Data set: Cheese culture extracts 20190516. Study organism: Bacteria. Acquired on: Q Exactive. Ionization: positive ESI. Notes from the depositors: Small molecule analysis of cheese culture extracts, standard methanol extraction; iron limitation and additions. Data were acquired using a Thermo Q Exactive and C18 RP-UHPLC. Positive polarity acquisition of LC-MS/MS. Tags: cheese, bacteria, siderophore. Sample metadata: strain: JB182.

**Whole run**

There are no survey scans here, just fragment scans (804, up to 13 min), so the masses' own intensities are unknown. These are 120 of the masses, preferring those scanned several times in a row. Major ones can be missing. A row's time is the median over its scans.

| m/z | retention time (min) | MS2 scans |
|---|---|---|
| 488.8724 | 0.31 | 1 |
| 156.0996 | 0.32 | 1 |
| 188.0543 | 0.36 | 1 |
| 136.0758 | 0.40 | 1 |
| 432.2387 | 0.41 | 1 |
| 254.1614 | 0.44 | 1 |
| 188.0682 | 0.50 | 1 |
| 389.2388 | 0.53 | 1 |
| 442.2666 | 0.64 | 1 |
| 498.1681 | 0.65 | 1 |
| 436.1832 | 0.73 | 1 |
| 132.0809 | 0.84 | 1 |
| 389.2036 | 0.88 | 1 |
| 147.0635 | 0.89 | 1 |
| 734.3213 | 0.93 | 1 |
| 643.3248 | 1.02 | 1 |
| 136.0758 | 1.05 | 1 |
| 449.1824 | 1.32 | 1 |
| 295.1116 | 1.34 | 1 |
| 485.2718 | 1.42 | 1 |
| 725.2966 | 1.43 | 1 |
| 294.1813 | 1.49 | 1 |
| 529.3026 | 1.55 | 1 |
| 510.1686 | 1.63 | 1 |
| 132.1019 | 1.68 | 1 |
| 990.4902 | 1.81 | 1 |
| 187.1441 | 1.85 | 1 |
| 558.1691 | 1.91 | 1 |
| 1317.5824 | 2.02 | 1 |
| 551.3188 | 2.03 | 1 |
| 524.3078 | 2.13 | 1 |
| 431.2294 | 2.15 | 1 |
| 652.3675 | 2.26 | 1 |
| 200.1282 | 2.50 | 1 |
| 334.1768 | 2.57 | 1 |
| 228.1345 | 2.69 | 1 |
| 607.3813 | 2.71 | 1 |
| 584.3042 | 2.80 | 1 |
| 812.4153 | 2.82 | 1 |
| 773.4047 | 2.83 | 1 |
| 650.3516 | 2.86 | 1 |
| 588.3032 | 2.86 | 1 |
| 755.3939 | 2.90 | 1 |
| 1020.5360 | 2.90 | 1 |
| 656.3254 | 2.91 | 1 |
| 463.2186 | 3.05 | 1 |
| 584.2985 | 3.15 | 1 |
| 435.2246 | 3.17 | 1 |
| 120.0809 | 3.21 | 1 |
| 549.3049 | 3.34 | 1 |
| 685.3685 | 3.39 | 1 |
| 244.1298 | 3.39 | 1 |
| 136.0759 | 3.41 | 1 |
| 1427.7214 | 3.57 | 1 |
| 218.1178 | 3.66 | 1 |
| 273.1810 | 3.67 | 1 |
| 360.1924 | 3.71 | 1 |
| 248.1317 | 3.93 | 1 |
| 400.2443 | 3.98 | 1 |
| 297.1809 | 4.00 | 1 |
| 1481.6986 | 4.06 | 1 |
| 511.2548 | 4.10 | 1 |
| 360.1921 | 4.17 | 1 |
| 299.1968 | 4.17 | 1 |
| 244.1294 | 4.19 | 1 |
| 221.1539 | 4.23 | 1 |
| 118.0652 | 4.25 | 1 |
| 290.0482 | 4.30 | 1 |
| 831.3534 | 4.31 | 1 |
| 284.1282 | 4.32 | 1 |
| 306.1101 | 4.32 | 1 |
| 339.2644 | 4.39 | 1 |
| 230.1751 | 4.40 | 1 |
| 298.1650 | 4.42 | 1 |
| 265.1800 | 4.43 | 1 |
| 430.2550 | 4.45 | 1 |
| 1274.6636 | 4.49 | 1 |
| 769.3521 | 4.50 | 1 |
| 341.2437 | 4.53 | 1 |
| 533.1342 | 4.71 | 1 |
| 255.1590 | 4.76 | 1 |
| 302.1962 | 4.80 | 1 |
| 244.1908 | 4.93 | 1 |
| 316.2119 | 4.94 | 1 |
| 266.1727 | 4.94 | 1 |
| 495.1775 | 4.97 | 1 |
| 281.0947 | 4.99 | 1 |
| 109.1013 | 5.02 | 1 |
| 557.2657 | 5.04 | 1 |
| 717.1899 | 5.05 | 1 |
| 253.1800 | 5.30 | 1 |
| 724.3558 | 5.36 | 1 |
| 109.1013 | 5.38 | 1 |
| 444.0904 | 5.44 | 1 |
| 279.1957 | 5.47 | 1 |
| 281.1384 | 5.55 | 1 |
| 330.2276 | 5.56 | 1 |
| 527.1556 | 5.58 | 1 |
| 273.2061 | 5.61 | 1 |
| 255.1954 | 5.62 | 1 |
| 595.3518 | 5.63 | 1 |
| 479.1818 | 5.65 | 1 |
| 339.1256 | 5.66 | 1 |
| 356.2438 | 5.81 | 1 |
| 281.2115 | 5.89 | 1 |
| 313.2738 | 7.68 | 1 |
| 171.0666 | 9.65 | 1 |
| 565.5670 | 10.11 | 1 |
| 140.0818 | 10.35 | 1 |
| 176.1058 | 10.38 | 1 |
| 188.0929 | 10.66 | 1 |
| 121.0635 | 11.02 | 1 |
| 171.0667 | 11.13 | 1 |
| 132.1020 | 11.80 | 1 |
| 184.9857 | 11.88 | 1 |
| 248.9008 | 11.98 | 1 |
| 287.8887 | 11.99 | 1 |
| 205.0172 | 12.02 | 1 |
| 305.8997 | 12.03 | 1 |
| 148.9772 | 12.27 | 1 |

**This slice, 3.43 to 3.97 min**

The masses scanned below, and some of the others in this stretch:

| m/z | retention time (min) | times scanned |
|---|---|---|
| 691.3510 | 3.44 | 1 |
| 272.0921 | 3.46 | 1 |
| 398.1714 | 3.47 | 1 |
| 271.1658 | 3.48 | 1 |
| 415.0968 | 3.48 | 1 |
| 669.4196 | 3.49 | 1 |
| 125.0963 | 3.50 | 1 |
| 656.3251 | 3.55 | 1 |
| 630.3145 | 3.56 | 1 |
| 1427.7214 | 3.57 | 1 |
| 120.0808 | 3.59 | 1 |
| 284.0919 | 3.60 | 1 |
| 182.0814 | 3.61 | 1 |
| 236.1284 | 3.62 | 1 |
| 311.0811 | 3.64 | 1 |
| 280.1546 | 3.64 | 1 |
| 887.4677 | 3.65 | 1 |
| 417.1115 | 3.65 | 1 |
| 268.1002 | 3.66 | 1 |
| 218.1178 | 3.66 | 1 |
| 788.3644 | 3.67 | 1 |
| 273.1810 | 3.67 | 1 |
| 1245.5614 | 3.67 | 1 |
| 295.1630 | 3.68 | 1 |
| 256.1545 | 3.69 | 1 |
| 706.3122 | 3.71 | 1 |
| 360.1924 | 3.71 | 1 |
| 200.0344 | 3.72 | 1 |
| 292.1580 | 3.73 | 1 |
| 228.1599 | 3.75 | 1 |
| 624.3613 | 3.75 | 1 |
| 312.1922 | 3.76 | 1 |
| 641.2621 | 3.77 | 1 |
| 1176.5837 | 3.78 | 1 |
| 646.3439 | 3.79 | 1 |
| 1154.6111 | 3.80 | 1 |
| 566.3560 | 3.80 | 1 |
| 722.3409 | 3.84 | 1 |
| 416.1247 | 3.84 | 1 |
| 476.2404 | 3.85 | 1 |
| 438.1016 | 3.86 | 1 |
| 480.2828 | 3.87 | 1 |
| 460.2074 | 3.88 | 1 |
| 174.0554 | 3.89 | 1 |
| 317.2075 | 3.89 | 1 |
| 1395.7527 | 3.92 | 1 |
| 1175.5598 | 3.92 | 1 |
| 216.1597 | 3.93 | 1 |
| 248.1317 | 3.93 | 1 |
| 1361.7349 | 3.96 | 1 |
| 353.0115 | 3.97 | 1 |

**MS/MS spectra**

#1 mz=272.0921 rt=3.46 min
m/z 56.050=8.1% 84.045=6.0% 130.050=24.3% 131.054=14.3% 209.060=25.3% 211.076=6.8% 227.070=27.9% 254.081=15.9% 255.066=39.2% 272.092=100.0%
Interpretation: The ion is C15H14NO4+.
Peaks:
- 56.050 = C3H6N+
- 84.045 = C4H6NO+
- 130.050 = C5H8NO3+
- 209.060 = C14H9O2+ loss of CH5NO2
- 211.076 = C14H11O2+ loss of CH3NO2
- 227.070 = C14H11O3+ loss of CH3NO
- 254.081 = C15H12NO3+ loss of H2O
- 255.066 = C15H11O4+ loss of NH3
- 272.092 = C15H14NO4+ (precursor)

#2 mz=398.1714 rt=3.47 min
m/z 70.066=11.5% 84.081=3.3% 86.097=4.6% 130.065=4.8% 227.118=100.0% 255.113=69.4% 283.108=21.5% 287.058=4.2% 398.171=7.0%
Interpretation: Likely formula C21H23N3O5 ([M+H]+, ion C21H24N3O5+). Class: Carboxylic acids and derivatives.
Peaks:
- 70.066 = C4H8N+
- 86.097 = C5H12N+
- 130.065 = C9H8N+
- 227.118 = C14H15N2O+
- 255.113 = C15H15N2O2+
- 283.108 = C16H15N2O3+
- 398.171 = C21H24N3O5+ (precursor)

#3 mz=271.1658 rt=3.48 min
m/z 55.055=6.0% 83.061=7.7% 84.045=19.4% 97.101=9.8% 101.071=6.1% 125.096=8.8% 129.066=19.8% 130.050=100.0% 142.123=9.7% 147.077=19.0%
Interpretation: Likely formula C13H22N2O4 ([M+H]+, ion C13H23N2O4+). Class: Carboxylic acids and derivatives.
Peaks:
- 55.055 = C4H7+
- 83.061 = C4H7N2+
- 84.045 = C4H6NO+
- 97.101 = C7H13+
- 101.071 = C4H9N2O+
- 125.096 = C8H13O+
- 129.066 = C5H9N2O2+
- 130.050 = C5H8NO3+
- 142.123 = C8H16NO+
- 147.077 = C5H11N2O3+

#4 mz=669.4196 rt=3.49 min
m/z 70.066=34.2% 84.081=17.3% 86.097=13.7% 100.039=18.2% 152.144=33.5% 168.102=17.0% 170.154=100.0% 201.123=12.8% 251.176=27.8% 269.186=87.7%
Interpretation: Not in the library, but it fragments like deferrioxamine E (O=C1CCC(=O)N(O)CCCCCNC(=O)CCC(=O)N(O)CCCCCNC(=O)CCC(=O)N(O)CCCCCN1) offset by +68.0626 = +C5H8. Ion C32H57N6O9+, neutral C32H56N6O9. The scaffold is a hypothesis.
Peaks:
- 70.066 = C4H8N+
- 84.081 = C5H10N+
- 86.097 = C5H12N+
- 100.039 = C4H6NO2+
- 152.144 = C10H18N+
- 168.102 = C9H14NO2+
- 170.154 = C10H20NO+
- 201.123 = C9H17N2O3+
- 251.176 = C14H23N2O2+
- 269.186 = C14H25N2O3+

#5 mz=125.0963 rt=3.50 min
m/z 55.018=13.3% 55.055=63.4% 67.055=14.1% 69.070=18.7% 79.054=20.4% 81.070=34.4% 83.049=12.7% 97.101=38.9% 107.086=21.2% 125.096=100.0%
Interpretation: The ion is C8H13O+.
Peaks:
- 55.018 = C3H3O+ loss of C5H10
- 55.055 = C4H7+ loss of C4H6O
- 67.055 = C5H7+ loss of C3H6O
- 69.070 = C5H9+ loss of C3H4O
- 79.054 = C6H7+ loss of C2H6O
- 81.070 = C6H9+ loss of C2H4O
- 83.049 = C5H7O+ loss of C3H6
- 97.101 = C7H13+ loss of CO
- 107.086 = C8H11+ loss of H2O
- 125.096 = C8H13O+ (precursor)

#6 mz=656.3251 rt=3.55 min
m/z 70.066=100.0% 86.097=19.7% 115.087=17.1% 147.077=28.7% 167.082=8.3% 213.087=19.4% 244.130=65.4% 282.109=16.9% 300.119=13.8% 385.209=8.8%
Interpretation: Likely formula C28H45N7O11 ([M+H]+, ion C28H46N7O11+). Class: Polypeptides.
Peaks:
- 70.066 = C4H8N+
- 86.097 = C5H12N+
- 115.087 = C5H11N2O+
- 147.077 = C5H11N2O3+
- 167.082 = C8H11N2O2+
- 213.087 = C9H13N2O4+
- 244.130 = C10H18N3O4+
- 282.109 = C12H16N3O5+
- 300.119 = C12H18N3O6+
- 385.209 = C17H29N4O6+

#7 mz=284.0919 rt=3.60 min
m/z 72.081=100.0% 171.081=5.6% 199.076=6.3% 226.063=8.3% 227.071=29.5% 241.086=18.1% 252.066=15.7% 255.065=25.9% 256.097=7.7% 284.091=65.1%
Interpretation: The ion is C16H14NO4+.

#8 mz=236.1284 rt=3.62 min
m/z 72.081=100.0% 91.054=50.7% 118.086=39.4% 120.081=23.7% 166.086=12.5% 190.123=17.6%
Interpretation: Level 2: C13H17NO3 | [M+H]+ | c1ccc(CC(=O)NC(C(=O)O)C(C)C)cc1.
Peaks:
- 72.081 = C4H10N+ valine immonium
- 91.054 = C7H7+ benzyl/tropylium
- 118.086 = C5H12NO2+ from *NC(C(=O)O)C(C)C
- 190.123 = C12H16NO+ loss of CH2O2

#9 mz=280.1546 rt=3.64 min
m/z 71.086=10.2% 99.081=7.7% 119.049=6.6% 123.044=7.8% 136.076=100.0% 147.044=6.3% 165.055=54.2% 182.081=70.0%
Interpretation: Level 2: C15H21NO4 | [M+H]+ | CCCCCC(=O)NC(Cc1ccc(O)cc1)C(=O)O.
Peaks:
- 71.086 = C5H11+ from *CCCCC
- 99.081 = C6H11O+
- 119.049 = C8H7O+
- 123.044 = C7H7O2+
- 136.076 = C8H10NO+ tyrosine immonium
- 147.044 = C9H7O2+
- 165.055 = C9H9O3+ from *C(Cc1ccc(O)cc1)C(=O)O
- 182.081 = C9H12NO3+ loss of C6H10O

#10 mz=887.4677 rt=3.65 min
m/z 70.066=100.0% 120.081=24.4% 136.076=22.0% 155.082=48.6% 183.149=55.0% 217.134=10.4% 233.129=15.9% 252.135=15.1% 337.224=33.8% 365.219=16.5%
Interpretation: Likely formula C46H62N8O10 ([M+H]+, ion C46H63N8O10+). Class: Carboxylic acids and derivatives.
Peaks:
- 70.066 = C4H8N+
- 120.081 = C8H10N+
- 136.076 = C8H10NO+
- 155.082 = C7H11N2O2+
- 183.149 = C10H19N2O+
- 217.134 = C13H17N2O+
- 233.129 = C13H17N2O2+
- 252.135 = C12H18N3O3+
- 337.224 = C17H29N4O3+
Possible structures for C46H62N8O10 [M+H]+ (probability):
- 0.49 CCC(C)C(NC(=O)C1CCCN1C(=O)CNC(=O)C1CCCN1C(=O)C(Cc1ccccc1)NC(=O)C1CCCN1C(=O)C(N)Cc1ccc(O)cc1)C(=O)N1CCCC1C(=O)O
- 0.04 CC(C)CC(NC(=O)C1CCCN1C(=O)CNC(=O)C1CCCN1C(=O)C(Cc1ccccc1)NC(=O)C1CCCN1C(=O)C(N)Cc1ccc(O)cc1)C(=O)N1CCCC1C(=O)O (in silico)
- 0.47 not listed

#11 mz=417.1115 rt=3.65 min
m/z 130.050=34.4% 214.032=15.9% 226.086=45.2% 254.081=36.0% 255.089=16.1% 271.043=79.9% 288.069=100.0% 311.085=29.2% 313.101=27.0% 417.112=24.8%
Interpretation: Tentative composition C20H21N2O6S+.
Peaks:
- 130.050 = C5H8NO3+
- 214.032 = C12H8NOS+
- 226.086 = C14H12NO2+
- 254.081 = C15H12NO3+
- 271.043 = C15H11O3S+
- 288.069 = C15H14NO3S+
- 311.085 = C17H15N2O2S+
- 313.101 = C17H17N2O2S+
- 417.112 = C20H21N2O6S+ (precursor)

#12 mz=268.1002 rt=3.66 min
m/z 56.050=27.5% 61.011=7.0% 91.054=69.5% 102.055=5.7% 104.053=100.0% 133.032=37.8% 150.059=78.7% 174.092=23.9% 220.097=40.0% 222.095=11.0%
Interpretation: C13H17NO3S, [M+H]+, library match (level 2). SMILES CSCCC(NC(=O)Cc1ccccc1)C(=O)O.
Peaks:
- 56.050 = C3H6N+
- 61.011 = C2H5S+
- 91.054 = C7H7+ benzyl/tropylium
- 102.055 = C4H8NO2+
- 104.053 = C4H10NS+
- 133.032 = C5H9O2S+ from *C(CCSC)C(=O)O
- 150.059 = C5H12NO2S+ from *NC(CCSC)C(=O)O
- 174.092 = C11H12NO+ loss of C2H6O2S
- 220.097 = C12H14NO3+ loss of CH4S
- 222.095 = C12H16NOS+ loss of CH2O2

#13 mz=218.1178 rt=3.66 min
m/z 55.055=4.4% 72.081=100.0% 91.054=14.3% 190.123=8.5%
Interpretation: [M+H-H2O]+ of C13H17NO3; best candidate, uncertain: phenylacetylvaline, CC(C)C(NC(=O)Cc1ccccc1)C(=O)O.
Peaks:
- 55.055 = C4H7+
- 72.081 = C4H10N+
- 91.054 = C7H7+
- 190.123 = C12H16NO+ loss of CO
Possible structures for C13H17NO3 [M+H-H2O]+ (probability):
- 0.58 phenylacetylvaline, CC(C)C(NC(=O)Cc1ccccc1)C(=O)O
- 0.42 not listed

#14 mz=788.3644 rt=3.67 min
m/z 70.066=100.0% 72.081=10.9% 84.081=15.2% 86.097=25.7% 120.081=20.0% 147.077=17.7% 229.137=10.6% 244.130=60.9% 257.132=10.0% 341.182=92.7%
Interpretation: Fragments with one fitting formula: 147.077 C5H11N2O3+, 120.081 C8H10N+, 86.097 C5H12N+, 84.081 C5H10N+, 72.081 C4H10N+, 70.066 C4H8N+. Commonly read as 120.081 (phenylalanine immonium), 86.097 (leucine or isoleucine immonium), 84.081 (lysine or pipecolate immonium), though other structures fit.

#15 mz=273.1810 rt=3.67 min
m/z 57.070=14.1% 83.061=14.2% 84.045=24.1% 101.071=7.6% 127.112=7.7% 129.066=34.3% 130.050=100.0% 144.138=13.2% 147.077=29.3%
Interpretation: C13H24N2O4, [M+H]+, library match (level 2). SMILES CCCCCCCC(=O)NC(CCC(N)=O)C(=O)O.
Peaks:
- 57.070 = C4H9+ from *CCCC
- 83.061 = C4H7N2+
- 84.045 = C4H6NO+
- 101.071 = C4H9N2O+
- 127.112 = C8H15O+ from *C(=O)CCCCCCC
- 129.066 = C5H9N2O2+
- 130.050 = C5H8NO3+ from *C(CCC(N)=O)C(=O)O
- 144.138 = C8H18NO+ from *NC(=O)CCCCCCC
- 147.077 = C5H11N2O3+ from *NC(CCC(N)=O)C(=O)O

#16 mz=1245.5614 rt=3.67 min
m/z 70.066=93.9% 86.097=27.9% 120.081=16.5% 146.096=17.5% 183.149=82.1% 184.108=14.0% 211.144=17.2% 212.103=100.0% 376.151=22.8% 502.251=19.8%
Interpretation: Fragments with one fitting formula: 146.096 C10H12N+, 120.081 C8H10N+, 86.097 C5H12N+, 70.066 C4H8N+. Commonly read as 120.081 (phenylalanine immonium), 86.097 (leucine or isoleucine immonium), 70.066 (proline immonium), though other structures fit.

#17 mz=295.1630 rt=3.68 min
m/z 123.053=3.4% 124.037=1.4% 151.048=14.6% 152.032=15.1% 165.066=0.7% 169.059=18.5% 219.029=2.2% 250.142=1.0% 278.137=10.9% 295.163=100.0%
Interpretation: Comes out with scan 15, and together they fit one molecule, C13H24N2O4, as [M+H]+ there and [M+Na]+ here. That would make the ion C13H24N2NaO4+.
Peaks:
- 123.053 = C4H8N2NaO+
- 124.037 = C4H7NNaO2+
- 151.048 = C5H8N2NaO2+
- 152.032 = C5H7NNaO3+
- 169.059 = C5H10N2NaO3+
- 250.142 = C12H21NNaO3+ loss of CH3NO
- 278.137 = C13H21NNaO4+ loss of NH3
- 295.163 = C13H24N2NaO4+ (precursor)
Possible structures for C13H24N2O4 [M+Na]+ (probability):
- 0.21 N-octanoylglutamine, CCCCCCCC(=O)NC(CCC(N)=O)C(=O)O
- 0.79 not listed

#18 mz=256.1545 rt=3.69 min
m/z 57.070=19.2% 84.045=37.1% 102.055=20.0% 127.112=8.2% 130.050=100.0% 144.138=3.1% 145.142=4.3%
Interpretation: The ion is C13H22NO4+. Class: Carboxylic acids and derivatives.
Peaks:
- 57.070 = C4H9+
- 84.045 = C4H6NO+
- 102.055 = C4H8NO2+
- 127.112 = C8H15O+
- 130.050 = C5H8NO3+

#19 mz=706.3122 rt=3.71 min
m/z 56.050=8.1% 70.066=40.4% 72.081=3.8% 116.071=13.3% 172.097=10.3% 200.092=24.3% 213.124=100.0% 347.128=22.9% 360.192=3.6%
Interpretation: Fragments with one fitting formula: 172.097 C8H14NO3+, 116.071 C5H10NO2+, 70.066 C4H8N+, 56.050 C3H6N+. Commonly read as 70.066 (proline immonium), though other structures fit. Candidate ion formulas, none certain: C41H44N3O8+, score 0.13.

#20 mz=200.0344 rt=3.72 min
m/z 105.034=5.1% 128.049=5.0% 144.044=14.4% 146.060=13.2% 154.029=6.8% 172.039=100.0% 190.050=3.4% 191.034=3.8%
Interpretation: The ion is C11H6NO3+.
Peaks:
- 128.049 = C9H6N+ loss of C2O3
- 144.044 = C9H6NO+ loss of C2O2
- 172.039 = C10H6NO2+ loss of CO

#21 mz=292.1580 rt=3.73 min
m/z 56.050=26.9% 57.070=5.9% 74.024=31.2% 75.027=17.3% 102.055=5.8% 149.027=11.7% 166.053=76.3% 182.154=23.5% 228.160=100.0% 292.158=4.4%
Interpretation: Likely formula C13H25NO4S ([M+H]+, ion C13H26NO4S+). Class: Carboxylic acids and derivatives.
Peaks:
- 56.050 = C3H6N+
- 57.070 = C4H9+
- 74.024 = C2H4NO2+
- 75.027 = C3H7S+
- 102.055 = C4H8NO2+
- 149.027 = C5H9O3S+
- 166.053 = C5H12NO3S+
- 182.154 = C11H20NO+
- 228.160 = C12H22NO3+ loss of CH4OS
- 292.158 = C13H26NO4S+ (precursor)
Possible structures for C13H25NO4S [M+H]+ (probability):
- 0.22 CCCCCCCC(=O)NC(CCS(C)=O)C(=O)O (in silico)
- 0.78 not listed

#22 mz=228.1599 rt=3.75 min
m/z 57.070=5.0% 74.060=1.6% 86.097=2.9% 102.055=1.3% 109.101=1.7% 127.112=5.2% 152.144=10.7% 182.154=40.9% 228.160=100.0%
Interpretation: The ion is C12H22NO3+. Class: Carboxylic acids and derivatives.
Peaks:
- 57.070 = C4H9+
- 86.097 = C5H12N+
- 109.101 = C8H13+
- 127.112 = C8H15O+
- 152.144 = C10H18N+ loss of C2H4O3
- 182.154 = C11H20NO+ loss of CH2O2
- 228.160 = C12H22NO3+ (precursor)

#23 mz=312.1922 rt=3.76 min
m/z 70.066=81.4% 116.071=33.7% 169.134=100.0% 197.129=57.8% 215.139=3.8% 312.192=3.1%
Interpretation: The ion is C15H26N3O4+. Class: Carboxylic acids and derivatives.
Peaks:
- 70.066 = C4H8N+
- 116.071 = C5H10NO2+
- 169.134 = C9H17N2O+
- 197.129 = C10H17N2O2+
- 312.192 = C15H26N3O4+ (precursor)

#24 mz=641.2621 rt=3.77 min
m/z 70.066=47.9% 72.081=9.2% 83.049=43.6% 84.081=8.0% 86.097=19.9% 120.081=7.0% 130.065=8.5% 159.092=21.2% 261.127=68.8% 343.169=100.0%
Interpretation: Fragments with one fitting formula: 159.092 C10H11N2+, 130.065 C9H8N+, 120.081 C8H10N+, 86.097 C5H12N+, 84.081 C5H10N+, 83.049 C5H7O+, 72.081 C4H10N+, 70.066 C4H8N+. Commonly read as 159.092 (tryptophan immonium), 86.097 (leucine or isoleucine immonium), 70.066 (proline immonium), though other structures fit. Candidate ion formulas, none certain: C35H37N4O8+, score 0.14.

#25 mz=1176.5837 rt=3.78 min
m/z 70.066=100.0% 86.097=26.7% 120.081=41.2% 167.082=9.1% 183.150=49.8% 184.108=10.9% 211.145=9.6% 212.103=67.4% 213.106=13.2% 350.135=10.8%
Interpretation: Fragments with one fitting formula: 167.082 C8H11N2O2+, 120.081 C8H10N+, 86.097 C5H12N+, 70.066 C4H8N+. Commonly read as 120.081 (phenylalanine immonium), 86.097 (leucine or isoleucine immonium), 70.066 (proline immonium), though other structures fit.

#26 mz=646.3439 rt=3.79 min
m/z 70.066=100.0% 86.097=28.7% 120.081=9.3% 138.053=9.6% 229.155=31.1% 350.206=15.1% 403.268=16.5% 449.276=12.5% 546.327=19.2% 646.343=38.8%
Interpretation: Fragments with one fitting formula: 120.081 C8H10N+, 86.097 C5H12N+, 70.066 C4H8N+. Commonly read as 86.097 (leucine or isoleucine immonium), 70.066 (proline immonium), though other structures fit.

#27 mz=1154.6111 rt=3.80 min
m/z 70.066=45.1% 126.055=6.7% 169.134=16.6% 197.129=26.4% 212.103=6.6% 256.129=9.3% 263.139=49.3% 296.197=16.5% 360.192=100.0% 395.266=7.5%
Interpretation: Fragments with one fitting formula: 169.134 C9H17N2O+, 126.055 C6H8NO2+, 70.066 C4H8N+. Commonly read as 70.066 (proline immonium), though other structures fit.

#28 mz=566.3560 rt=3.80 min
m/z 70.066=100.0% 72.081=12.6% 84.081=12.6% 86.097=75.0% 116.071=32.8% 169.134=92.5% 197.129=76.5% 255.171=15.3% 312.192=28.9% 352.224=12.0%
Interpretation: Likely formula C28H47N5O7 ([M+H]+, ion C28H48N5O7+). Class: Polypeptides.
Peaks:
- 70.066 = C4H8N+
- 72.081 = C4H10N+
- 84.081 = C5H10N+
- 86.097 = C5H12N+
- 116.071 = C5H10NO2+
- 169.134 = C9H17N2O+
- 197.129 = C10H17N2O2+
- 255.171 = C13H23N2O3+
- 312.192 = C15H26N3O4+
- 352.224 = C18H30N3O4+

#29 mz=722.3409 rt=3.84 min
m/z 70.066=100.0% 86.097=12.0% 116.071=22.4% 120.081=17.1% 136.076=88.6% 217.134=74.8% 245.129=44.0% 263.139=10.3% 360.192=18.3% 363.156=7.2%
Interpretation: Likely formula C37H47N5O10 ([M+H]+, ion C37H48N5O10+).
Peaks:
- 70.066 = C4H8N+
- 86.097 = C5H12N+
- 116.071 = C5H10NO2+
- 120.081 = C8H10N+
- 136.076 = C8H10NO+
- 217.134 = C13H17N2O+
- 245.129 = C14H17N2O2+
- 263.139 = C14H19N2O3+
- 360.192 = C19H26N3O4+
- 363.156 = C18H23N2O6+

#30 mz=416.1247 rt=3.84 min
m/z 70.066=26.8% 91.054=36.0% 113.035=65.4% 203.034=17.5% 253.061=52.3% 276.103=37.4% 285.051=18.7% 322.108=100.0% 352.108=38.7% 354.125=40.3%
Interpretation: Tentative composition C23H18N3O5+.
Peaks:
- 70.066 = C4H8N+
- 91.054 = C7H7+
- 113.035 = C4H5N2O2+
- 203.034 = C11H7O4+
- 253.061 = C14H9N2O3+
- 276.103 = C18H14NO2+
- 285.051 = C14H9N2O5+
- 322.108 = C19H16NO4+ loss of C4H2N2O
- 352.108 = C22H14N3O2+ loss of CH2O2 + H2O
- 354.125 = C22H16N3O2+ loss of CH2O3

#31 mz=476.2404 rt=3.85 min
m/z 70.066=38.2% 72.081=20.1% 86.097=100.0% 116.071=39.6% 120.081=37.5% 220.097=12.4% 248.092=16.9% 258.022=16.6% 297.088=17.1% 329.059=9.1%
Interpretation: Likely formula C24H33N3O7 ([M+H]+, ion C24H34N3O7+). Class: Carboxylic acids and derivatives.
Peaks:
- 70.066 = C4H8N+
- 72.081 = C4H10N+
- 86.097 = C5H12N+
- 116.071 = C5H10NO2+
- 120.081 = C8H10N+
- 220.097 = C12H14NO3+
- 248.092 = C13H14NO4+
Possible structures for C24H33N3O7 [M+H]+ (probability):
- 0.13 CC(C)CC(NC(=O)C(Cc1ccccc1)NC(=O)CCC(=O)O)C(=O)N1CCCC1C(=O)O (in silico)
- 0.10 CCC(C)C(NC(=O)C(Cc1ccccc1)NC(=O)CCC(=O)O)C(=O)N1CCCC1C(=O)O (in silico)
- 0.77 not listed

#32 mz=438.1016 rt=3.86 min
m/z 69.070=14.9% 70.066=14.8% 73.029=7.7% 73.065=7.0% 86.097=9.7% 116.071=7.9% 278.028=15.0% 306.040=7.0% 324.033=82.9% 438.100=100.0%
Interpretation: Fragments with one fitting formula: 116.071 C5H10NO2+, 86.097 C5H12N+, 73.065 C4H9O+, 73.029 C3H5O2+, 70.066 C4H8N+, 69.070 C5H9+. Commonly read as 70.066 (proline immonium), though other structures fit. Candidate ion formulas, none certain: C23H20NO6S+, score 0.10.

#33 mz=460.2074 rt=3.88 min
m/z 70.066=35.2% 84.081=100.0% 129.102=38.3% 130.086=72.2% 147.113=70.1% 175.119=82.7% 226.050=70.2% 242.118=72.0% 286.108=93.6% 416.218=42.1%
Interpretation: Neutral losses: CO2 to 416.218. Fragments with one fitting formula: 147.113 C6H15N2O2+, 130.086 C6H12NO2+, 129.102 C6H13N2O+, 84.081 C5H10N+, 70.066 C4H8N+. Commonly read as 84.081 (lysine or pipecolate immonium), 70.066 (proline immonium), though other structures fit.

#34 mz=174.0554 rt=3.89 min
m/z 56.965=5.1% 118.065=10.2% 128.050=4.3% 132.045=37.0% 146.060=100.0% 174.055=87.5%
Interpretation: The ion is C10H8NO2+. Class: Indoles and derivatives.
Peaks:
- 118.065 = C8H8N+ loss of C2O2
- 128.050 = C9H6N+ loss of CH2O2
- 132.045 = C8H6NO+ loss of C2H2O
- 146.060 = C9H8NO+ loss of CO
- 174.055 = C10H8NO2+ (precursor)
Possible structures (probability):
- 0.25 (2-oxo-2,3-dihydro-1H-indol-3-yl)acetic acid, O=C(O)CC1C(O)=Nc2ccccc21 as [M+H-H2O]+
- 0.04 1,8b-dihydrofuro[2,3-b]indol-2-one, O=C1CC2C(=Nc3ccccc32)O1 as [M+H]+
- 0.71 not listed

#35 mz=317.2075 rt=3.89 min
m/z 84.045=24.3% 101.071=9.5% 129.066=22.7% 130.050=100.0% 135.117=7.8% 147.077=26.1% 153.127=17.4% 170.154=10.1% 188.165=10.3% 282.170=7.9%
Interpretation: Likely formula C15H28N2O5 ([M+H]+, ion C15H29N2O5+). Class: Carboxylic acids and derivatives.
Peaks:
- 84.045 = C4H6NO+
- 101.071 = C4H9N2O+
- 129.066 = C5H9N2O2+
- 130.050 = C5H8NO3+
- 135.117 = C10H15+
- 147.077 = C5H11N2O3+
- 153.127 = C10H17O+
- 170.154 = C10H20NO+
- 188.165 = C10H22NO2+
- 282.170 = C15H24NO4+ loss of H2O + NH3
Possible structures for C15H28N2O5 [M+H]+ (probability):
- 0.12 3-hydroxydecanoyl glutamine, CCCCCCCC(O)CC(=O)NC(CCC(N)=O)C(=O)O (in silico)
- 0.03 NC(=O)CCC(NC(=O)CCCCCCCCCO)C(=O)O (in silico)
- 0.85 not listed

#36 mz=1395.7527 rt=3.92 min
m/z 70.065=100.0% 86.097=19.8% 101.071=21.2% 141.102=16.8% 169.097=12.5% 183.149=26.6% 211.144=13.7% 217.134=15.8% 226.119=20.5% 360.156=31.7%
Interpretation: Fragments with one fitting formula: 169.097 C8H13N2O2+, 141.102 C7H13N2O+, 101.071 C4H9N2O+, 86.097 C5H12N+, 70.065 C4H8N+. Commonly read as 86.097 (leucine or isoleucine immonium), 70.065 (proline immonium), though other structures fit.

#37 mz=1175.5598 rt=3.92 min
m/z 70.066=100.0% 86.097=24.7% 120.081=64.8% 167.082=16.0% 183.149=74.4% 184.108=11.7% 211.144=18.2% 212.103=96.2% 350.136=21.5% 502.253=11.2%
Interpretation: Fragments with one fitting formula: 167.082 C8H11N2O2+, 120.081 C8H10N+, 86.097 C5H12N+, 70.066 C4H8N+. Commonly read as 120.081 (phenylalanine immonium), 86.097 (leucine or isoleucine immonium), 70.066 (proline immonium), though other structures fit.

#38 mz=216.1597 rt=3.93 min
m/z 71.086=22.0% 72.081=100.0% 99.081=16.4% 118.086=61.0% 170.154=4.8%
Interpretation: Likely formula C11H21NO3 ([M+H]+, ion C11H22NO3+). Class: Carboxylic acids and derivatives.
Peaks:
- 71.086 = C5H11+
- 72.081 = C4H10N+
- 99.081 = C6H11O+
- 118.086 = C5H12NO2+ loss of C6H10O
- 170.154 = C10H20NO+ loss of CH2O2

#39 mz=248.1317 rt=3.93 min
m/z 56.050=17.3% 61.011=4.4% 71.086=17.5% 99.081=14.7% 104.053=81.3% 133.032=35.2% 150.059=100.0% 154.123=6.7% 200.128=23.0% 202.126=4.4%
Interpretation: Met-C6:0, C11H21NO3S, [M+H]+, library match (level 2). SMILES CCCCCC(=O)NC(CCSC)C(=O)O.
Peaks:
- 56.050 = C3H6N+
- 61.011 = C2H5S+
- 71.086 = C5H11+ from *CCCCC
- 99.081 = C6H11O+ from *C(=O)CCCCC
- 104.053 = C4H10NS+
- 133.032 = C5H9O2S+ from *C(CCSC)C(=O)O
- 150.059 = C5H12NO2S+ from *NC(CCSC)C(=O)O
- 154.123 = C9H16NO+ loss of C2H6O2S
- 200.128 = C10H18NO3+ loss of CH4S
- 202.126 = C10H20NOS+ loss of CH2O2

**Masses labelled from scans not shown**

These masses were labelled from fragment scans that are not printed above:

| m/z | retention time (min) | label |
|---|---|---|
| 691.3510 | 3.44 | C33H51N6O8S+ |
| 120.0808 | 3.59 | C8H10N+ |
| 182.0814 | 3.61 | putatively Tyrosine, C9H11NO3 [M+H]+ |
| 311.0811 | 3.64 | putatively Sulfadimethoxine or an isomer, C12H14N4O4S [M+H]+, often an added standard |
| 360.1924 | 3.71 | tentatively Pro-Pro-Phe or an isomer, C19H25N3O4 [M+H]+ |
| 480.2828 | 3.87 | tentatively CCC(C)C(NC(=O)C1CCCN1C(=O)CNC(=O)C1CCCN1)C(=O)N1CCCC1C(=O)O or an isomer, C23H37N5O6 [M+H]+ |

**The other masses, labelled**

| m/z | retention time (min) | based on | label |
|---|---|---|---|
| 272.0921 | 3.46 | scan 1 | C15H14NO4+ |
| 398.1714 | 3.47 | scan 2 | probably C21H23N3O5 [M+H]+ |
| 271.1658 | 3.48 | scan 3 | probably C13H22N2O4 [M+H]+ |
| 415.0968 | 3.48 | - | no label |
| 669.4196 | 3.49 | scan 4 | C32H57N6O9+ |
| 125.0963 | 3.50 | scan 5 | C8H13O+ |
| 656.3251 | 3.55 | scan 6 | probably C28H45N7O11 [M+H]+ |
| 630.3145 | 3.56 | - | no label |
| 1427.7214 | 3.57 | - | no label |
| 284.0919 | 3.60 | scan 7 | probably C16H14NO4+ |
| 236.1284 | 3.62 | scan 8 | putatively CC(C)C(NC(=O)Cc1ccccc1)C(=O)O, C13H17NO3 [M+H]+ |
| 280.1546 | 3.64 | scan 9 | putatively CCCCCC(=O)NC(Cc1ccc(O)cc1)C(=O)O, C15H21NO4 [M+H]+ |
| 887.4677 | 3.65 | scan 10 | probably C46H62N8O10 [M+H]+ |
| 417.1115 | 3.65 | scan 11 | tentatively C20H21N2O6S+ |
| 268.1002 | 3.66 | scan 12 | putatively CSCCC(NC(=O)Cc1ccccc1)C(=O)O, C13H17NO3S [M+H]+ |
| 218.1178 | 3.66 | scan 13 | tentatively phenylacetylvaline, C13H17NO3 [M+H-H2O]+ |
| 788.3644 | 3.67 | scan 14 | no label |
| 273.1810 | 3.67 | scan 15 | putatively CCCCCCCC(=O)NC(CCC(N)=O)C(=O)O, C13H24N2O4 [M+H]+ |
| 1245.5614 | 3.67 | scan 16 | no label |
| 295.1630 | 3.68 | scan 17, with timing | probably [M+Na]+ of the molecule that gives 273.1810 (putatively CCCCCCCC(=O)NC(CCC(N)=O)C(=O)O) |
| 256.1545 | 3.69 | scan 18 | C13H22NO4+ |
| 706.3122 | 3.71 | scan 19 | no label |
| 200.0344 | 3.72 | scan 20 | C11H6NO3+ |
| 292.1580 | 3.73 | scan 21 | probably C13H25NO4S [M+H]+ |
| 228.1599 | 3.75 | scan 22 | C12H22NO3+ |
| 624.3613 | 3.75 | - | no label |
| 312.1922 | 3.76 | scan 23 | C15H26N3O4+ |
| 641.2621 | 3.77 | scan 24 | no label |
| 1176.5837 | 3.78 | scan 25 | no label |
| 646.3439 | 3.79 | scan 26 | no label |
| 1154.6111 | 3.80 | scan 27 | no label |
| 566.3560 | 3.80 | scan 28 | probably C28H47N5O7 [M+H]+ |
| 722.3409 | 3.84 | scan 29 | probably C37H47N5O10 [M+H]+ |
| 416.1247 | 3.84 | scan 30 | tentatively C23H18N3O5+ |
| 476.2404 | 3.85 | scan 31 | probably C24H33N3O7 [M+H]+ |
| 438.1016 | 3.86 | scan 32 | no label |
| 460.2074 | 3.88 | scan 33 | no label |
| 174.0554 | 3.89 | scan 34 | C10H8NO2+ |
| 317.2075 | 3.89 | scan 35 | probably C15H28N2O5 [M+H]+ |
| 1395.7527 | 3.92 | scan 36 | no label |
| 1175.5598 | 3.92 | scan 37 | no label |
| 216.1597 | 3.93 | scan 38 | probably C11H21NO3 [M+H]+ |
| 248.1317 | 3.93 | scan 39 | putatively Met-C6:0, C11H21NO3S [M+H]+ |
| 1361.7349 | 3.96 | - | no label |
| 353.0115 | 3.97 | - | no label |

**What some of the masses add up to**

- At 3.67 min, 2 masses probably come from one molecule, putatively CCCCCCCC(=O)NC(CCC(N)=O)C(=O)O (C13H24N2O4): 273.1810 [M+H]+ and 295.1630 [M+Na]+.